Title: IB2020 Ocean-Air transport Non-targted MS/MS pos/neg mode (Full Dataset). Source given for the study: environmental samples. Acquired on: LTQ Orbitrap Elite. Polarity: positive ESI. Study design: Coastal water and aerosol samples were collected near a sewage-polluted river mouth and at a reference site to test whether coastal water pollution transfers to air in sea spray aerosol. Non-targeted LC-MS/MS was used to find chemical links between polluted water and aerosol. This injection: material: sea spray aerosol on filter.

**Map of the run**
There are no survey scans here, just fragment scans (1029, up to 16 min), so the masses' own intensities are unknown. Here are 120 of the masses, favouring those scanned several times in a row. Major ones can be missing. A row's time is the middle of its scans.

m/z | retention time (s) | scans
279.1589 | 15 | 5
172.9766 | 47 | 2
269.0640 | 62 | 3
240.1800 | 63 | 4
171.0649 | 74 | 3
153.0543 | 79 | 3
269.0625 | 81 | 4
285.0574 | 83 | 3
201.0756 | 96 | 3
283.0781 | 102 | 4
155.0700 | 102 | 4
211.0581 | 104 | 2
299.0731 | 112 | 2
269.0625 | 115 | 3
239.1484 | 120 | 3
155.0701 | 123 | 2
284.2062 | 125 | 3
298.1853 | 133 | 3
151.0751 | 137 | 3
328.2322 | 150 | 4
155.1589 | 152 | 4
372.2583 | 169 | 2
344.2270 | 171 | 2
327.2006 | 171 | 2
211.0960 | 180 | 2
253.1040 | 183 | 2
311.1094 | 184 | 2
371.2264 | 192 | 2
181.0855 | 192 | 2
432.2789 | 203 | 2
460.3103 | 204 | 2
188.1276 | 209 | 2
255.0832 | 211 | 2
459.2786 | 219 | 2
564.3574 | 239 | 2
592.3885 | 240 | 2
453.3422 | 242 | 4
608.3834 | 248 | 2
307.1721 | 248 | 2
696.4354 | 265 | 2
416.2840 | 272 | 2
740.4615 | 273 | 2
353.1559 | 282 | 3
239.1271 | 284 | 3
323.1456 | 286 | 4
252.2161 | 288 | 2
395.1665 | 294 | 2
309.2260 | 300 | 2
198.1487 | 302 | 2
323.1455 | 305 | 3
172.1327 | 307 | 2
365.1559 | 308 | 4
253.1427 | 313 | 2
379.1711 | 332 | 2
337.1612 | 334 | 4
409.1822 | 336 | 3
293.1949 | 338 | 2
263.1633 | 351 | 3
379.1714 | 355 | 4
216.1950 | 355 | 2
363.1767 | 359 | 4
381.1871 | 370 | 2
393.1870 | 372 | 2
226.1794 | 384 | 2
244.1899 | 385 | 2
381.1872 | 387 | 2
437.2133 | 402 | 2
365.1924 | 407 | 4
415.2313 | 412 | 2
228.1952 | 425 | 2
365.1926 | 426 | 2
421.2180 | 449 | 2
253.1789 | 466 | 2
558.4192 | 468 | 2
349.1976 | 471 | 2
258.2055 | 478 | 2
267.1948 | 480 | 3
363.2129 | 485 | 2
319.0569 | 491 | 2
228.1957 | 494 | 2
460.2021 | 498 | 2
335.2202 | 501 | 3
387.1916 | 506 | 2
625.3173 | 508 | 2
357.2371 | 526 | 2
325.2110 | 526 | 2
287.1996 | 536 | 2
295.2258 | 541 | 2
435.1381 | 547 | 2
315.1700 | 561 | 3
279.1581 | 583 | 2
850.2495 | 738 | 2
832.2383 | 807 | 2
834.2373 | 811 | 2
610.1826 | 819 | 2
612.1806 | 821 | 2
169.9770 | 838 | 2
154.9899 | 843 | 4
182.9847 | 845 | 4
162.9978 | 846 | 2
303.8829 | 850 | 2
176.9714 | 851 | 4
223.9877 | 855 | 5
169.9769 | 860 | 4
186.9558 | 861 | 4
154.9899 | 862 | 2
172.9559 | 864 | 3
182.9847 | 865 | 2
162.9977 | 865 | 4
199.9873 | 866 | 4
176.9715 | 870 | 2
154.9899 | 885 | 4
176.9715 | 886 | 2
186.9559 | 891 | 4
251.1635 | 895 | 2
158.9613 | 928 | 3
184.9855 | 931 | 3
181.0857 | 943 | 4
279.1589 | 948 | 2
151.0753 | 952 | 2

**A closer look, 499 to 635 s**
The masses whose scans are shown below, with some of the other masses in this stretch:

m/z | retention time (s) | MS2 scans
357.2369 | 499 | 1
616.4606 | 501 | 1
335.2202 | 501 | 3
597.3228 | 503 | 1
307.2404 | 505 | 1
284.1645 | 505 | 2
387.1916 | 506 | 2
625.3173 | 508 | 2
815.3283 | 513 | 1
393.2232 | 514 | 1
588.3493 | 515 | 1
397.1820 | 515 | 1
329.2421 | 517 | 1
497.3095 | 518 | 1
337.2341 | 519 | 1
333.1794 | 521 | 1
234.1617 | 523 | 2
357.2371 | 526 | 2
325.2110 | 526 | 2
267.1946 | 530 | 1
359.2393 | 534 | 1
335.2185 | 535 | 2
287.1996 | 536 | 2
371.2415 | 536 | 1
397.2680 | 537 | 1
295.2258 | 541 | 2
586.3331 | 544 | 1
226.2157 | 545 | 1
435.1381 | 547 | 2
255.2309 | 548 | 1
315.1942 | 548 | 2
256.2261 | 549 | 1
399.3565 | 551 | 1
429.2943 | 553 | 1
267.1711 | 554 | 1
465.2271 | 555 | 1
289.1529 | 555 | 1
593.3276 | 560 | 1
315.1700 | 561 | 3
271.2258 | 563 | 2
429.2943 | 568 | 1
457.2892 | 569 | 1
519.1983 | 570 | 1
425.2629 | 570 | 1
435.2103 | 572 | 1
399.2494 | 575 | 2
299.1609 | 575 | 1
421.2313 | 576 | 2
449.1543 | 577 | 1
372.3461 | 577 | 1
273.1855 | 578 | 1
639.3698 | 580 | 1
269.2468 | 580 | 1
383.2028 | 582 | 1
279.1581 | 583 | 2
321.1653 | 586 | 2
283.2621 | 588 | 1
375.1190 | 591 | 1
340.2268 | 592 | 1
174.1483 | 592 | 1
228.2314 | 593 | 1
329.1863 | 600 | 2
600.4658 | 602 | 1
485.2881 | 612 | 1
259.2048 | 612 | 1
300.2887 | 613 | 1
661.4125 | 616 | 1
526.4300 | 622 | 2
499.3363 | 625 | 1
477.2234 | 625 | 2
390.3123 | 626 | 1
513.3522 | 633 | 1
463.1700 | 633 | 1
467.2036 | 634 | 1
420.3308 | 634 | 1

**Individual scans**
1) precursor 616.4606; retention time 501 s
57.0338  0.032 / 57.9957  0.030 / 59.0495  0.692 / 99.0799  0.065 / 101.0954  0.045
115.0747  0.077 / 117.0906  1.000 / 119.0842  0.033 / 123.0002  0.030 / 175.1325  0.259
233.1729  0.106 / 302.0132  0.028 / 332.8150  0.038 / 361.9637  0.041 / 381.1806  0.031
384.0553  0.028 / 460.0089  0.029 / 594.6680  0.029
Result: [M+NH4]+ of C30H62O11, probably PPG (10), CC(O)COC(C)COC(C)COC(C)COC(C)COC(C)COC(C)COC(C)COC(C)COC(C)CO. Class: Organooxygen compounds.
Peak assignments:
  59.0495 = C3H7O+
  99.0799 = C6H11O+
  101.0954 = C6H13O+
  115.0747 = C6H11O2+
  117.0906 = C6H13O2+
  175.1325 = C9H19O3+
  233.1729 = C12H25O4+
Chance of each structure for C30H62O11 [M+NH4]+:
  0.79 PPG (10), CC(O)COC(C)COC(C)COC(C)COC(C)COC(C)COC(C)COC(C)COC(C)COC(C)CO
  0.06 CC(O)COC(C)COC(C)COC(C)COC(C)COCC(C)OCC(C)OCC(C)OCC(C)OCC(C)O
  0.15 something else

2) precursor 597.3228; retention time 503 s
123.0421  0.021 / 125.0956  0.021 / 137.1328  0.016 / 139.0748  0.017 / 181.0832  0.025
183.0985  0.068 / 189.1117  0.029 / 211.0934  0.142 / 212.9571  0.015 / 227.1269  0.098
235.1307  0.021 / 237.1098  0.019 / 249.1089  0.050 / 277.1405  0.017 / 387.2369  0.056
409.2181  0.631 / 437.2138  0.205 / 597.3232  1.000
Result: Ion formula probably C29H50NaO11+.
Peak assignments:
  183.0985 = C8H16NaO3+
  189.1117 = C9H17O4+
  211.0934 = C9H16NaO4+
  227.1269 = C12H19O4+
  249.1089 = C12H18NaO4+
  387.2369 = C20H35O7+
  409.2181 = C20H34NaO7+
  437.2138 = C21H34NaO8+
  597.3232 = precursor

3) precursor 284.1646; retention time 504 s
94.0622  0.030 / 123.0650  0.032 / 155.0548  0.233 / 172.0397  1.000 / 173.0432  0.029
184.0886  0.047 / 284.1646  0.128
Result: Ion formula probably C13H27NNaO2S+.
Peak assignments:
  172.0397 = C5H11NNaO2S+
  284.1646 = precursor

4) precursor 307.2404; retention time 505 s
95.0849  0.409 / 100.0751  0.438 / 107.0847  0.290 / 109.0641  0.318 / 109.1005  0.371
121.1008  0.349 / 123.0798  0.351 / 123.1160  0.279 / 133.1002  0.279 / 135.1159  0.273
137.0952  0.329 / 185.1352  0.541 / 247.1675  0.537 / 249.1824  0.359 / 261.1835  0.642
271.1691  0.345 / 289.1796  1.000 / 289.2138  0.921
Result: Low-mass fragments fit 135.1159 C10H15+, 133.1002 C10H13+, 123.1160 C9H15+, 121.1008 C9H13+, 109.1005 C8H13+, 107.0847 C8H11+, 100.0751 C5H10NO+, 95.0849 C7H11+.

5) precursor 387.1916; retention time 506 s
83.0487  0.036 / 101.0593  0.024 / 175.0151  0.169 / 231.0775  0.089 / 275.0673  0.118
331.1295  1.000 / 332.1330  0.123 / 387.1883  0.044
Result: Ion formula probably C21H27N2O5+. A better scan would help confirm this.

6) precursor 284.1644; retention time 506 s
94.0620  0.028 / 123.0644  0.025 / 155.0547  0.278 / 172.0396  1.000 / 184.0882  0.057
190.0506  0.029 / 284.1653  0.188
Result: Ion formula probably C13H27NNaO2S+.
Peak assignments:
  172.0396 = C5H11NNaO2S+
  284.1653 = precursor

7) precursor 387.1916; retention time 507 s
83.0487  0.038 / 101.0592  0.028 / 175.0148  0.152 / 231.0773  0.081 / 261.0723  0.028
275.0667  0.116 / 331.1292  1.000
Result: Ion formula probably C21H27N2O5+. A better scan would help confirm this.

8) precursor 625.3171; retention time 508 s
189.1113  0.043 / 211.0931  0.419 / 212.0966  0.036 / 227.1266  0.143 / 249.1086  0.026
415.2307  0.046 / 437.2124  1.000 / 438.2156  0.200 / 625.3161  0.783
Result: Ion formula probably C30H50NaO12+.
Peak assignments:
  189.1113 = C9H17O4+
  211.0931 = C9H16NaO4+
  227.1266 = C12H19O4+
  415.2307 = C21H35O8+
  437.2124 = C21H34NaO8+
  625.3161 = precursor

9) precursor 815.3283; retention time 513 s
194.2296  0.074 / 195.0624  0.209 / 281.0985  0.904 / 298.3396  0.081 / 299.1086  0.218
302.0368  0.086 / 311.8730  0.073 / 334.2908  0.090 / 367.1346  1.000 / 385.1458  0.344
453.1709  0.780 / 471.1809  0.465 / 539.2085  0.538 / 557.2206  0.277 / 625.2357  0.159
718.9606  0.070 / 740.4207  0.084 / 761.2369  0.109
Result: [M+Na]+ of C36H56O19, probably CC(O)CC(=O)OC(C)CC(=O)OC(C)CC(=O)OC(C)CC(=O)OC(C)CC(=O)OC(C)CC(=O)OC(C)CC(=O)OC(C)CC(=O)OC(C)CC(=O)O. Class: Carboxylic acids and derivatives.
Peak assignments:
  195.0624 = C8H12NaO4+
  281.0985 = C12H18NaO6+
  299.1086 = C12H20NaO7+
  367.1346 = C16H24NaO8+
  385.1458 = C16H26NaO9+
  453.1709 = C20H30NaO10+
  471.1809 = C20H32NaO11+
  557.2206 = C26H37O13+
Chance of each structure for C36H56O19 [M+Na]+:
  0.77 CC(O)CC(=O)OC(C)CC(=O)OC(C)CC(=O)OC(C)CC(=O)OC(C)CC(=O)OC(C)CC(=O)OC(C)CC(=O)OC(C)CC(=O)OC(C)CC(=O)O
  0.23 something else

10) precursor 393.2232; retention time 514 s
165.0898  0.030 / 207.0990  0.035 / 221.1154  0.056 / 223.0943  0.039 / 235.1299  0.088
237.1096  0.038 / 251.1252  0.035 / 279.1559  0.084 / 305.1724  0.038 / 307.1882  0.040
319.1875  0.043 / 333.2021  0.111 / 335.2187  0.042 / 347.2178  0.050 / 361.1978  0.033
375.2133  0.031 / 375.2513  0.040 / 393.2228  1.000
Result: Ion formula probably C20H34NaO6+.
Peak assignments:
  165.0898 = C10H13O2+
  207.0990 = C10H16NaO3+
  221.1154 = C13H17O3+
  235.1299 = C12H20NaO3+
  237.1096 = C11H18NaO4+
  251.1252 = C12H20NaO4+
  279.1559 = C14H24NaO4+
  307.1882 = C18H27O4+
  319.1875 = C17H28NaO4+ (C3H6O2 lost)
  333.2021 = C18H30NaO4+ (C2H4O2 lost)
  335.2187 = C18H32NaO4+ (C2H2O2 lost)
  347.2178 = C19H32NaO4+ (CH2O2 lost)
  361.1978 = C19H30NaO5+ (CH4O lost)
  375.2133 = C20H32NaO5+ (H2O lost)
  393.2228 = precursor

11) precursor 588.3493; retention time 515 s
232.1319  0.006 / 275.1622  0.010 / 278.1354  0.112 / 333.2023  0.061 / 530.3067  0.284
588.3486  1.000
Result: Ion formula probably C31H51NNaO8+.
Peak assignments:
  278.1354 = C13H21NNaO4+
  333.2023 = C18H30NaO4+
  530.3067 = C28H45NNaO7+ (C3H6O lost)
  588.3486 = precursor

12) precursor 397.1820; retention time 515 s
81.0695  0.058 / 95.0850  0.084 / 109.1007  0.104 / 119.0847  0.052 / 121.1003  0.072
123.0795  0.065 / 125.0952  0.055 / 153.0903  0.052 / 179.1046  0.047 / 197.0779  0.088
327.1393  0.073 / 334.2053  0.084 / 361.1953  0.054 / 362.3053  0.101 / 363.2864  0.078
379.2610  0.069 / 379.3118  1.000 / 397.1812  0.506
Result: The ion is C18H30NaO8+. A better scan would help confirm this.

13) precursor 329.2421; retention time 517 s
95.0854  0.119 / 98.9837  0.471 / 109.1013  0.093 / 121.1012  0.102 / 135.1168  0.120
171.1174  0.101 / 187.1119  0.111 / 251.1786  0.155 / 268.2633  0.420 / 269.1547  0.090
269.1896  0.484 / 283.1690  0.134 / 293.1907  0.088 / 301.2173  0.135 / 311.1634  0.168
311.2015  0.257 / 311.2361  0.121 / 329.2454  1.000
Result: The ion is C17H33N2O4+. A better scan would help confirm this.

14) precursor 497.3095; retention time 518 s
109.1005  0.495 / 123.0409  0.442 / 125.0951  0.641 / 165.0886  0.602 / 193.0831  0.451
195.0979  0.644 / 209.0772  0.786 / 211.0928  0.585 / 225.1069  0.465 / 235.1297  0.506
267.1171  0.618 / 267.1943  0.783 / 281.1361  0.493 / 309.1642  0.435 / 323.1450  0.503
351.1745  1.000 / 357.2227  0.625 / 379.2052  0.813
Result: Ion formula probably C27H45O8+. A better scan would help confirm this.

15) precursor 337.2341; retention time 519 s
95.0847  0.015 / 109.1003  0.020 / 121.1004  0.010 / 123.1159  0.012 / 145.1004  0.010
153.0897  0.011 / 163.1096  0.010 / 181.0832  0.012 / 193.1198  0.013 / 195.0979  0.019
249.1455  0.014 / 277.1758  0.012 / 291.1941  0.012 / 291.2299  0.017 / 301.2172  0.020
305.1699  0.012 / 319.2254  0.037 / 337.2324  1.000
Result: Ion formula probably C18H34NaO4+. A better scan would help confirm this.
Peak assignments:
  95.0847 = C7H11+
  109.1003 = C8H13+
  121.1004 = C9H13+
  123.1159 = C9H15+
  145.1004 = C11H13+
  153.0897 = C9H13O2+
  163.1096 = C9H16NaO+
  181.0832 = C8H14NaO3+
  193.1198 = C10H18NaO2+
  195.0979 = C9H16NaO3+
  249.1455 = C13H22NaO3+ (C5H12O lost)
  277.1758 = C15H26NaO3+ (C3H8O lost)
  337.2324 = precursor
Chance of each structure for C18H34O4 [M+Na]+:
  0.18 18-hydroxy-(9,10)-epoxy-octadecanoate, O=C(O)CCCCCCCC1OC1CCCCCCCCO
  0.06 5-[5-(1-hydroxynonyl)oxolan-2-yl]pentanoic acid, CCCCCCCCC(O)C1CCC(CCCCC(=O)O)O1
  0.76 something else

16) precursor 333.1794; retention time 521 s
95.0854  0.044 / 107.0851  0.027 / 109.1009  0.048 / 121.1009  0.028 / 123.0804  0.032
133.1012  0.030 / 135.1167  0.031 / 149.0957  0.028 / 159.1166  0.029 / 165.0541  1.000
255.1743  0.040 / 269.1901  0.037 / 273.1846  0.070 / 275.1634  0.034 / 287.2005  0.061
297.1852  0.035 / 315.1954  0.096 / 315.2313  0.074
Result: [M+H]+ of C18H24N2O4; best candidate, uncertain: Isoxaben, CCC(C)(CC)c1cc(NC(=O)c2c(OC)cccc2OC)on1. Class: Benzene and substituted derivatives.
Peak assignments:
  95.0854 = C7H11+
  109.1009 = C8H13+
  165.0541 = C9H9O3+
Chance of each structure for C18H24N2O4 [M+H]+:
  0.51 Isoxaben, CCC(C)(CC)c1cc(NC(=O)c2c(OC)cccc2OC)on1
  0.49 something else

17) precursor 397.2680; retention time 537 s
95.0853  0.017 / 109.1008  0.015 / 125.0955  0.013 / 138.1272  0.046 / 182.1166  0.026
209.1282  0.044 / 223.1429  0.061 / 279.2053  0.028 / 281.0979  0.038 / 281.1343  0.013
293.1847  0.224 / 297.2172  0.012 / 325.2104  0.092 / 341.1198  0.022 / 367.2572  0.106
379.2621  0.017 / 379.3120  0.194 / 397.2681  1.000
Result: Mass differences fit CH2O to 367.2572. Low-mass fragments fit 138.1272 C9H16N+, 125.0955 C8H13O+, 109.1008 C8H13+, 95.0853 C7H11+.

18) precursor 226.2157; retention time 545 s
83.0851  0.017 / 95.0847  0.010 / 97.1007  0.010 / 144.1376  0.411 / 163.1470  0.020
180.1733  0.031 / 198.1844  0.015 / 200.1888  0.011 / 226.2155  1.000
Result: The ion is C14H28NO+.
Peak assignments:
  83.0851 = C6H11+
  144.1376 = C8H18NO+ (C6H10 lost)
  163.1470 = C12H19+
  180.1733 = C12H22N+ (C2H6O lost)
  226.2155 = precursor

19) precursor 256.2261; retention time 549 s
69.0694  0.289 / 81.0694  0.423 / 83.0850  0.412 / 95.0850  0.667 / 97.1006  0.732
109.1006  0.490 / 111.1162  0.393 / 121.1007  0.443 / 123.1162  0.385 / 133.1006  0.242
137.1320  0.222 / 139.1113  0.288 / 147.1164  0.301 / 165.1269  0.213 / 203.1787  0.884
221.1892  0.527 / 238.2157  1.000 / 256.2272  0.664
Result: The ion is C15H30NO2+.
Peak assignments:
  69.0694 = C5H9+
  81.0694 = C6H9+
  83.0850 = C6H11+
  95.0850 = C7H11+
  97.1006 = C7H13+
  109.1006 = C8H13+
  111.1162 = C8H15+
  121.1007 = C9H13+
  123.1162 = C9H15+
  133.1006 = C10H13+
  137.1320 = C10H17+
  139.1113 = C9H15O+
  203.1787 = C15H23+ (2 H2O + NH3 lost)
  221.1892 = C15H25O+ (H2O + NH3 lost)
  238.2157 = C15H28NO+ (H2O lost)
  256.2272 = precursor

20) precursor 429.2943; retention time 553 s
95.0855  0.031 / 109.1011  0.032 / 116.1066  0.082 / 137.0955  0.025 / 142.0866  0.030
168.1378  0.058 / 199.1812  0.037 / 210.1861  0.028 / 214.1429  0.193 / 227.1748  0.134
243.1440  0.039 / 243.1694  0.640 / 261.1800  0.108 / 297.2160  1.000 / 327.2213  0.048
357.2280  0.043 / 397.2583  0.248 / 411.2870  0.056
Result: The ion is C22H41N2O6+.
Peak assignments:
  116.1066 = C6H14NO+
  168.1378 = C10H18NO+
  214.1429 = C11H20NO3+
  227.1748 = C12H23N2O2+
  243.1694 = C12H23N2O3+
  261.1800 = C12H25N2O4+
  297.2160 = C16H29N2O3+

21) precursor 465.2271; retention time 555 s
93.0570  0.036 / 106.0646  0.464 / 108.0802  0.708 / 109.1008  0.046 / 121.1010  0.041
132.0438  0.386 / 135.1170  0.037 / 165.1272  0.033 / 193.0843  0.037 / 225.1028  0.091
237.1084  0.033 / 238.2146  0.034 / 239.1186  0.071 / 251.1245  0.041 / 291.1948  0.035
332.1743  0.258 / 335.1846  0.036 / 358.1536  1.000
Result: C29H29N4O2+; most likely C29H28N4O2 as [M+H]+. No structure assigned. Class: Benzene and substituted derivatives.
Peak assignments:
  106.0646 = C7H8N+
  108.0802 = C7H10N+
  109.1008 = C8H13+
  121.1010 = C9H13+
  132.0438 = C8H6NO+
  332.1743 = C21H22N3O+
  358.1536 = C22H20N3O2+

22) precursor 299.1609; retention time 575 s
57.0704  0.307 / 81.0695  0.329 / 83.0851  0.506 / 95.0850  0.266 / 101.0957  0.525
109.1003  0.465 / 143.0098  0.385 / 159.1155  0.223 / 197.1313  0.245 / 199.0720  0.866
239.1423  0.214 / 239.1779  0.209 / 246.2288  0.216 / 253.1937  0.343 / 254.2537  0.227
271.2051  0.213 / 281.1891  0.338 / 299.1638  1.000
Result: The ion is C12H28O6P+. Class: Organic phosphoric acids and derivatives. Possibly formed in the source.
Peak assignments:
  57.0704 = C4H9+
  81.0695 = C6H9+
  83.0851 = C6H11+
  95.0850 = C7H11+
  101.0957 = C6H13O+
  109.1003 = C8H13+
  143.0098 = C2H8O5P+
  159.1155 = C12H15+
  199.0720 = C6H16O5P+
  299.1638 = precursor

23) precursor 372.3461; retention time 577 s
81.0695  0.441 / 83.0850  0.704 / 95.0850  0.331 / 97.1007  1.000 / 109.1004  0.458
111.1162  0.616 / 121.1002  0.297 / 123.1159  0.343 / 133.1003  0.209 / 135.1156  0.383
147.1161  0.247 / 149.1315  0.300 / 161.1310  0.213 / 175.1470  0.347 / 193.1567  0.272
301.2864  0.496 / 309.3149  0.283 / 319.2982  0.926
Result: The ion is C22H46NO3+.
Peak assignments:
  81.0695 = C6H9+
  83.0850 = C6H11+
  95.0850 = C7H11+
  97.1007 = C7H13+
  109.1004 = C8H13+
  111.1162 = C8H15+
  121.1002 = C9H13+
  123.1159 = C9H15+
  133.1003 = C10H13+
  135.1156 = C10H15+
  147.1161 = C11H15+
  149.1315 = C11H17+
  161.1310 = C12H17+
  175.1470 = C13H19+
  309.3149 = C21H41O+ (CH5NO2 lost)
  319.2982 = C22H39O+ (2 H2O + NH3 lost)

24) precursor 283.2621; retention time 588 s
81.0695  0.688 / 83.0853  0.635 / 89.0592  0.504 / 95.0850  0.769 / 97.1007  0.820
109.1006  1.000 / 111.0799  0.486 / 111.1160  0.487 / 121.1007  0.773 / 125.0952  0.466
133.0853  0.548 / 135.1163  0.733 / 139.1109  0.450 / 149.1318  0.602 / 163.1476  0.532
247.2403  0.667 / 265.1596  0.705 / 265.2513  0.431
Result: C18H34O2, [M+H]+: FA 18:1 or an isomer (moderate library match). (fatty acid).
Peak assignments:
  81.0695 = C6H9+
  83.0853 = C6H11+
  95.0850 = C7H11+
  97.1007 = C7H13+
  109.1006 = C8H13+
  111.0799 = C7H11O+
  111.1160 = C8H15+
  121.1007 = C9H13+
  125.0952 = C8H13O+
  135.1163 = C10H15+
  139.1109 = C9H15O+
  149.1318 = C11H17+
  247.2403 = C18H31+ (2 H2O lost)
  265.2513 = C18H33O+ (H2O lost)

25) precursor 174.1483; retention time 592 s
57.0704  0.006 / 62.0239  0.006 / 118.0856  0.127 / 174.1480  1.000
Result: The ion is C9H20NO2+. Class: Carboxylic acids and derivatives.
Peak assignments:
  57.0704 = C4H9+
  62.0239 = CH4NO2+
  118.0856 = C5H12NO2+ (C4H8 lost)
  174.1480 = precursor

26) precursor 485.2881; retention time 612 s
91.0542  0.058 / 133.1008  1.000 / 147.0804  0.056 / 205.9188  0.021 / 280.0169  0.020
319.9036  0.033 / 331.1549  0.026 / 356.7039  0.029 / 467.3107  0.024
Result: Candidate ion formulas, none certain: C29H41O6+, score 0.61. Top candidate: [M+H]+ of C29H40O6. Assuming C29H41O6+: assigned ions: 147.0804 C10H11O+, 133.1008 C10H13+, 91.0542 C7H7+.

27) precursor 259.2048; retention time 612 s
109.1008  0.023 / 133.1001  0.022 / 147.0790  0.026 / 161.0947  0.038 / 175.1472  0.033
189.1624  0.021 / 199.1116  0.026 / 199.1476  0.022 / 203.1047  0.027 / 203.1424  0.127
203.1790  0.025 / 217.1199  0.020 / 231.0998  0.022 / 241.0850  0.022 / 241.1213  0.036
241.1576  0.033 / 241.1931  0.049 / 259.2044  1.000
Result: The ion is C18H27O+.
Peak assignments:
  109.1008 = C8H13+
  133.1001 = C10H13+
  147.0790 = C10H11O+
  161.0947 = C11H13O+ (C7H14 lost)
  175.1472 = C13H19+ (C5H8O lost)
  189.1624 = C14H21+ (C4H6O lost)
  199.1476 = C15H19+ (C3H8O lost)
  203.1424 = C14H19O+ (C4H8 lost)
  203.1790 = C15H23+ (C3H4O lost)
  259.2044 = precursor

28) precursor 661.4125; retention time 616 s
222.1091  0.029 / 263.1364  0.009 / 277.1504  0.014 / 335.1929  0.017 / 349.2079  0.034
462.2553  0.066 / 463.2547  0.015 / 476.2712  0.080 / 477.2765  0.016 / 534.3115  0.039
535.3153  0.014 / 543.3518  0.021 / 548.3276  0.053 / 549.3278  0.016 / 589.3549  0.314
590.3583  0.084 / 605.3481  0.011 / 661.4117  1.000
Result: C33H58N4NaO8+; most likely C33H58N4O8 as [M+Na]+. No structure assigned. Class: Peptidomimetics.
Peak assignments:
  222.1091 = C10H17NNaO3+
  335.1929 = C16H28N2NaO4+
  462.2553 = C22H37N3NaO6+
  476.2712 = C23H39N3NaO6+
  534.3115 = C26H45N3NaO7+
  543.3518 = C30H47N4O5+
  548.3276 = C27H47N3NaO7+
  589.3549 = C29H50N4NaO7+ (C4H8O lost)
  661.4117 = precursor
Chance of each structure for C33H58N4O8 [M+Na]+:
  0.15 CC(C)CC1NC(=O)C(C(C)C)NC(=O)CC(C)COC(=O)C(CC(C)C)N(C)C(=O)C(C(C)C)NC(=O)C(C(C)C)OC1=O
  0.05 Sporidesmolide-I, CC(C)CC1N=C(O)C(C(C)C)N=C(O)C(C(C)C)OC(=O)C(CC(C)C)N(C)C(=O)C(C(C)C)N=C(O)C(C(C)C)OC1=O
  0.80 something else

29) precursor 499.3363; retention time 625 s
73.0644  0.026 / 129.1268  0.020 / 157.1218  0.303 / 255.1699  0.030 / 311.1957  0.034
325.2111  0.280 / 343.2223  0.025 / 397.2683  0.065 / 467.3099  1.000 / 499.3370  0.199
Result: Mass differences fit CH4O to 467.3099. Candidate ion formulas, none certain: C26H47N2O7+, score 0.71. Assuming C26H47N2O7+: assigned product ions: 467.3099 C25H43N2O6+, 397.2683 C21H37N2O5+, 325.2111 C17H29N2O4+, 157.1218 C9H17O2+.

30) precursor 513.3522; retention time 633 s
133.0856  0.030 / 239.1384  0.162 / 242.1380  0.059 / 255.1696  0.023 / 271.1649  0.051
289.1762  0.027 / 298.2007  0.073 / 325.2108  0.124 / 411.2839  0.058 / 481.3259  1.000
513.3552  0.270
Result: Mass differences fit CH4O to 481.3259. Candidate ion formulas, none certain: C27H49N2O7+, score 0.68. Assuming C27H49N2O7+: fragment formulas: 481.3259 C26H45N2O6+, 411.2839 C22H39N2O5+, 325.2108 C17H29N2O4+, 298.2007 C16H28NO4+, 271.1649 C13H23N2O4+, 242.1380 C12H20NO4+, 239.1384 C12H19N2O3+.

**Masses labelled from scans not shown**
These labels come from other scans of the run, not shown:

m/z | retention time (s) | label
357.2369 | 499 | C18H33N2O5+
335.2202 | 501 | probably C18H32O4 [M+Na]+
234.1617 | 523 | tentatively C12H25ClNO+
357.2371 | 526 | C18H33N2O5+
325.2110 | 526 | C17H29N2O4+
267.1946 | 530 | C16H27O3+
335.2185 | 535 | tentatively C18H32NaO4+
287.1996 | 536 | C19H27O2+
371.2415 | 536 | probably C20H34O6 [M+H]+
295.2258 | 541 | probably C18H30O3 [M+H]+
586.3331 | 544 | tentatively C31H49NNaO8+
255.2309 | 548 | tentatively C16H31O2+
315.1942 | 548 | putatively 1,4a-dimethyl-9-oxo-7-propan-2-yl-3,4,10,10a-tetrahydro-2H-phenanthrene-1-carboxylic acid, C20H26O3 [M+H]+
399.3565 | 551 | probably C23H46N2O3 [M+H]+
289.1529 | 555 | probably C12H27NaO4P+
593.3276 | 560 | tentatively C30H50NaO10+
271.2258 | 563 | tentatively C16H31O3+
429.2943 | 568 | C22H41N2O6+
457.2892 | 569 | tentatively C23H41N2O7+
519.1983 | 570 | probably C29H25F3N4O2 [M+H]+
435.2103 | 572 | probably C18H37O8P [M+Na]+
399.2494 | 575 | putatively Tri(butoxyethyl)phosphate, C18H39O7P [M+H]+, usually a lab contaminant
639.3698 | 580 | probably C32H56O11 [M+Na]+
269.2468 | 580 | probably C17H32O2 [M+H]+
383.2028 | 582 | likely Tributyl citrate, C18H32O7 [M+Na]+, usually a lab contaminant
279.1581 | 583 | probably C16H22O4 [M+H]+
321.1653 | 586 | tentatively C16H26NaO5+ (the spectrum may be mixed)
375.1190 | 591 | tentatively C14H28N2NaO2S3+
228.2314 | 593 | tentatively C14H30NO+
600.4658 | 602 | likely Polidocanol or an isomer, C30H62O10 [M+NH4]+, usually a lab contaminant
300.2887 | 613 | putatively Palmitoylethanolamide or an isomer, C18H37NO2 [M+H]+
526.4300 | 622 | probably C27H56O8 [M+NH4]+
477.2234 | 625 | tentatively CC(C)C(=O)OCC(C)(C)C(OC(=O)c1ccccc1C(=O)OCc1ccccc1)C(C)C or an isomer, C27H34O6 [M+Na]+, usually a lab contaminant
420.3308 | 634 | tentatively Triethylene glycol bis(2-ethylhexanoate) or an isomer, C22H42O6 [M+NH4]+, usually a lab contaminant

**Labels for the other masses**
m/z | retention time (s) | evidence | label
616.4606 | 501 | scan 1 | likely PPG (10), C30H62O11 [M+NH4]+, usually a lab contaminant
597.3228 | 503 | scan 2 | tentatively C29H50NaO11+
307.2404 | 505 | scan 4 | unknown
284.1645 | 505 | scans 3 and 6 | tentatively C13H27NNaO2S+
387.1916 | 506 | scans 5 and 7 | tentatively C21H27N2O5+
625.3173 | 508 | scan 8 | tentatively C30H50NaO12+
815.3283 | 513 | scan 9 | likely CC(O)CC(=O)OC(C)CC(=O)OC(C)CC(=O)OC(C)CC(=O)OC(C)CC(=O)OC(C)CC(=O)OC(C)CC(=O)OC(C)CC(=O)OC(C)CC(=O)O, C36H56O19 [M+Na]+, usually a lab contaminant
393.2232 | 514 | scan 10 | tentatively C20H34NaO6+
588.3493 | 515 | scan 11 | tentatively C31H51NNaO8+
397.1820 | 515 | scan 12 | probably C18H30NaO8+
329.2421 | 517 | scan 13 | probably C17H33N2O4+
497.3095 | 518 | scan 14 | tentatively C27H45O8+
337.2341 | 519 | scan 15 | tentatively C18H34NaO4+
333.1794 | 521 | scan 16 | tentatively Isoxaben, C18H24N2O4 [M+H]+
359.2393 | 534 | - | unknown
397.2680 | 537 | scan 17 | unknown
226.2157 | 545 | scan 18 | C14H28NO+
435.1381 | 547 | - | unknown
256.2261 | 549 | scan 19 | C15H30NO2+
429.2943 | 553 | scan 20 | C22H41N2O6+
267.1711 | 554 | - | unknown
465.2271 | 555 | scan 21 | probably C29H28N4O2 [M+H]+
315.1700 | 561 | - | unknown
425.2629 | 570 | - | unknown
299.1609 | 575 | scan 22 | C12H28O6P+
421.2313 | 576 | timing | probably [M+Na]+ of the molecule that gives 399.2494 (putatively Tri(butoxyethyl)phosphate), usually a lab contaminant
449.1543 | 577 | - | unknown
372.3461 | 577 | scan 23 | C22H46NO3+
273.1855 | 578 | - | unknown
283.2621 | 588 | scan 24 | tentatively FA 18:1 or an isomer, C18H34O2 [M+H]+
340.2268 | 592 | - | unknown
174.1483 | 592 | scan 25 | C9H20NO2+
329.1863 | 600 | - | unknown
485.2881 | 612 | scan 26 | unknown
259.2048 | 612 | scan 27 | C18H27O+
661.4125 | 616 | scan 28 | probably C33H58N4O8 [M+Na]+
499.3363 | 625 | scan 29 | unknown
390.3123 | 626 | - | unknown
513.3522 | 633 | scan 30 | unknown
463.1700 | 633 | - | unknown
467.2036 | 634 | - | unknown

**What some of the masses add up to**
- At 575 s, 2 masses probably come from one molecule, putatively Tri(butoxyethyl)phosphate (C18H39O7P), usually a lab contaminant: 399.2494 [M+H]+ and 421.2313 [M+Na]+.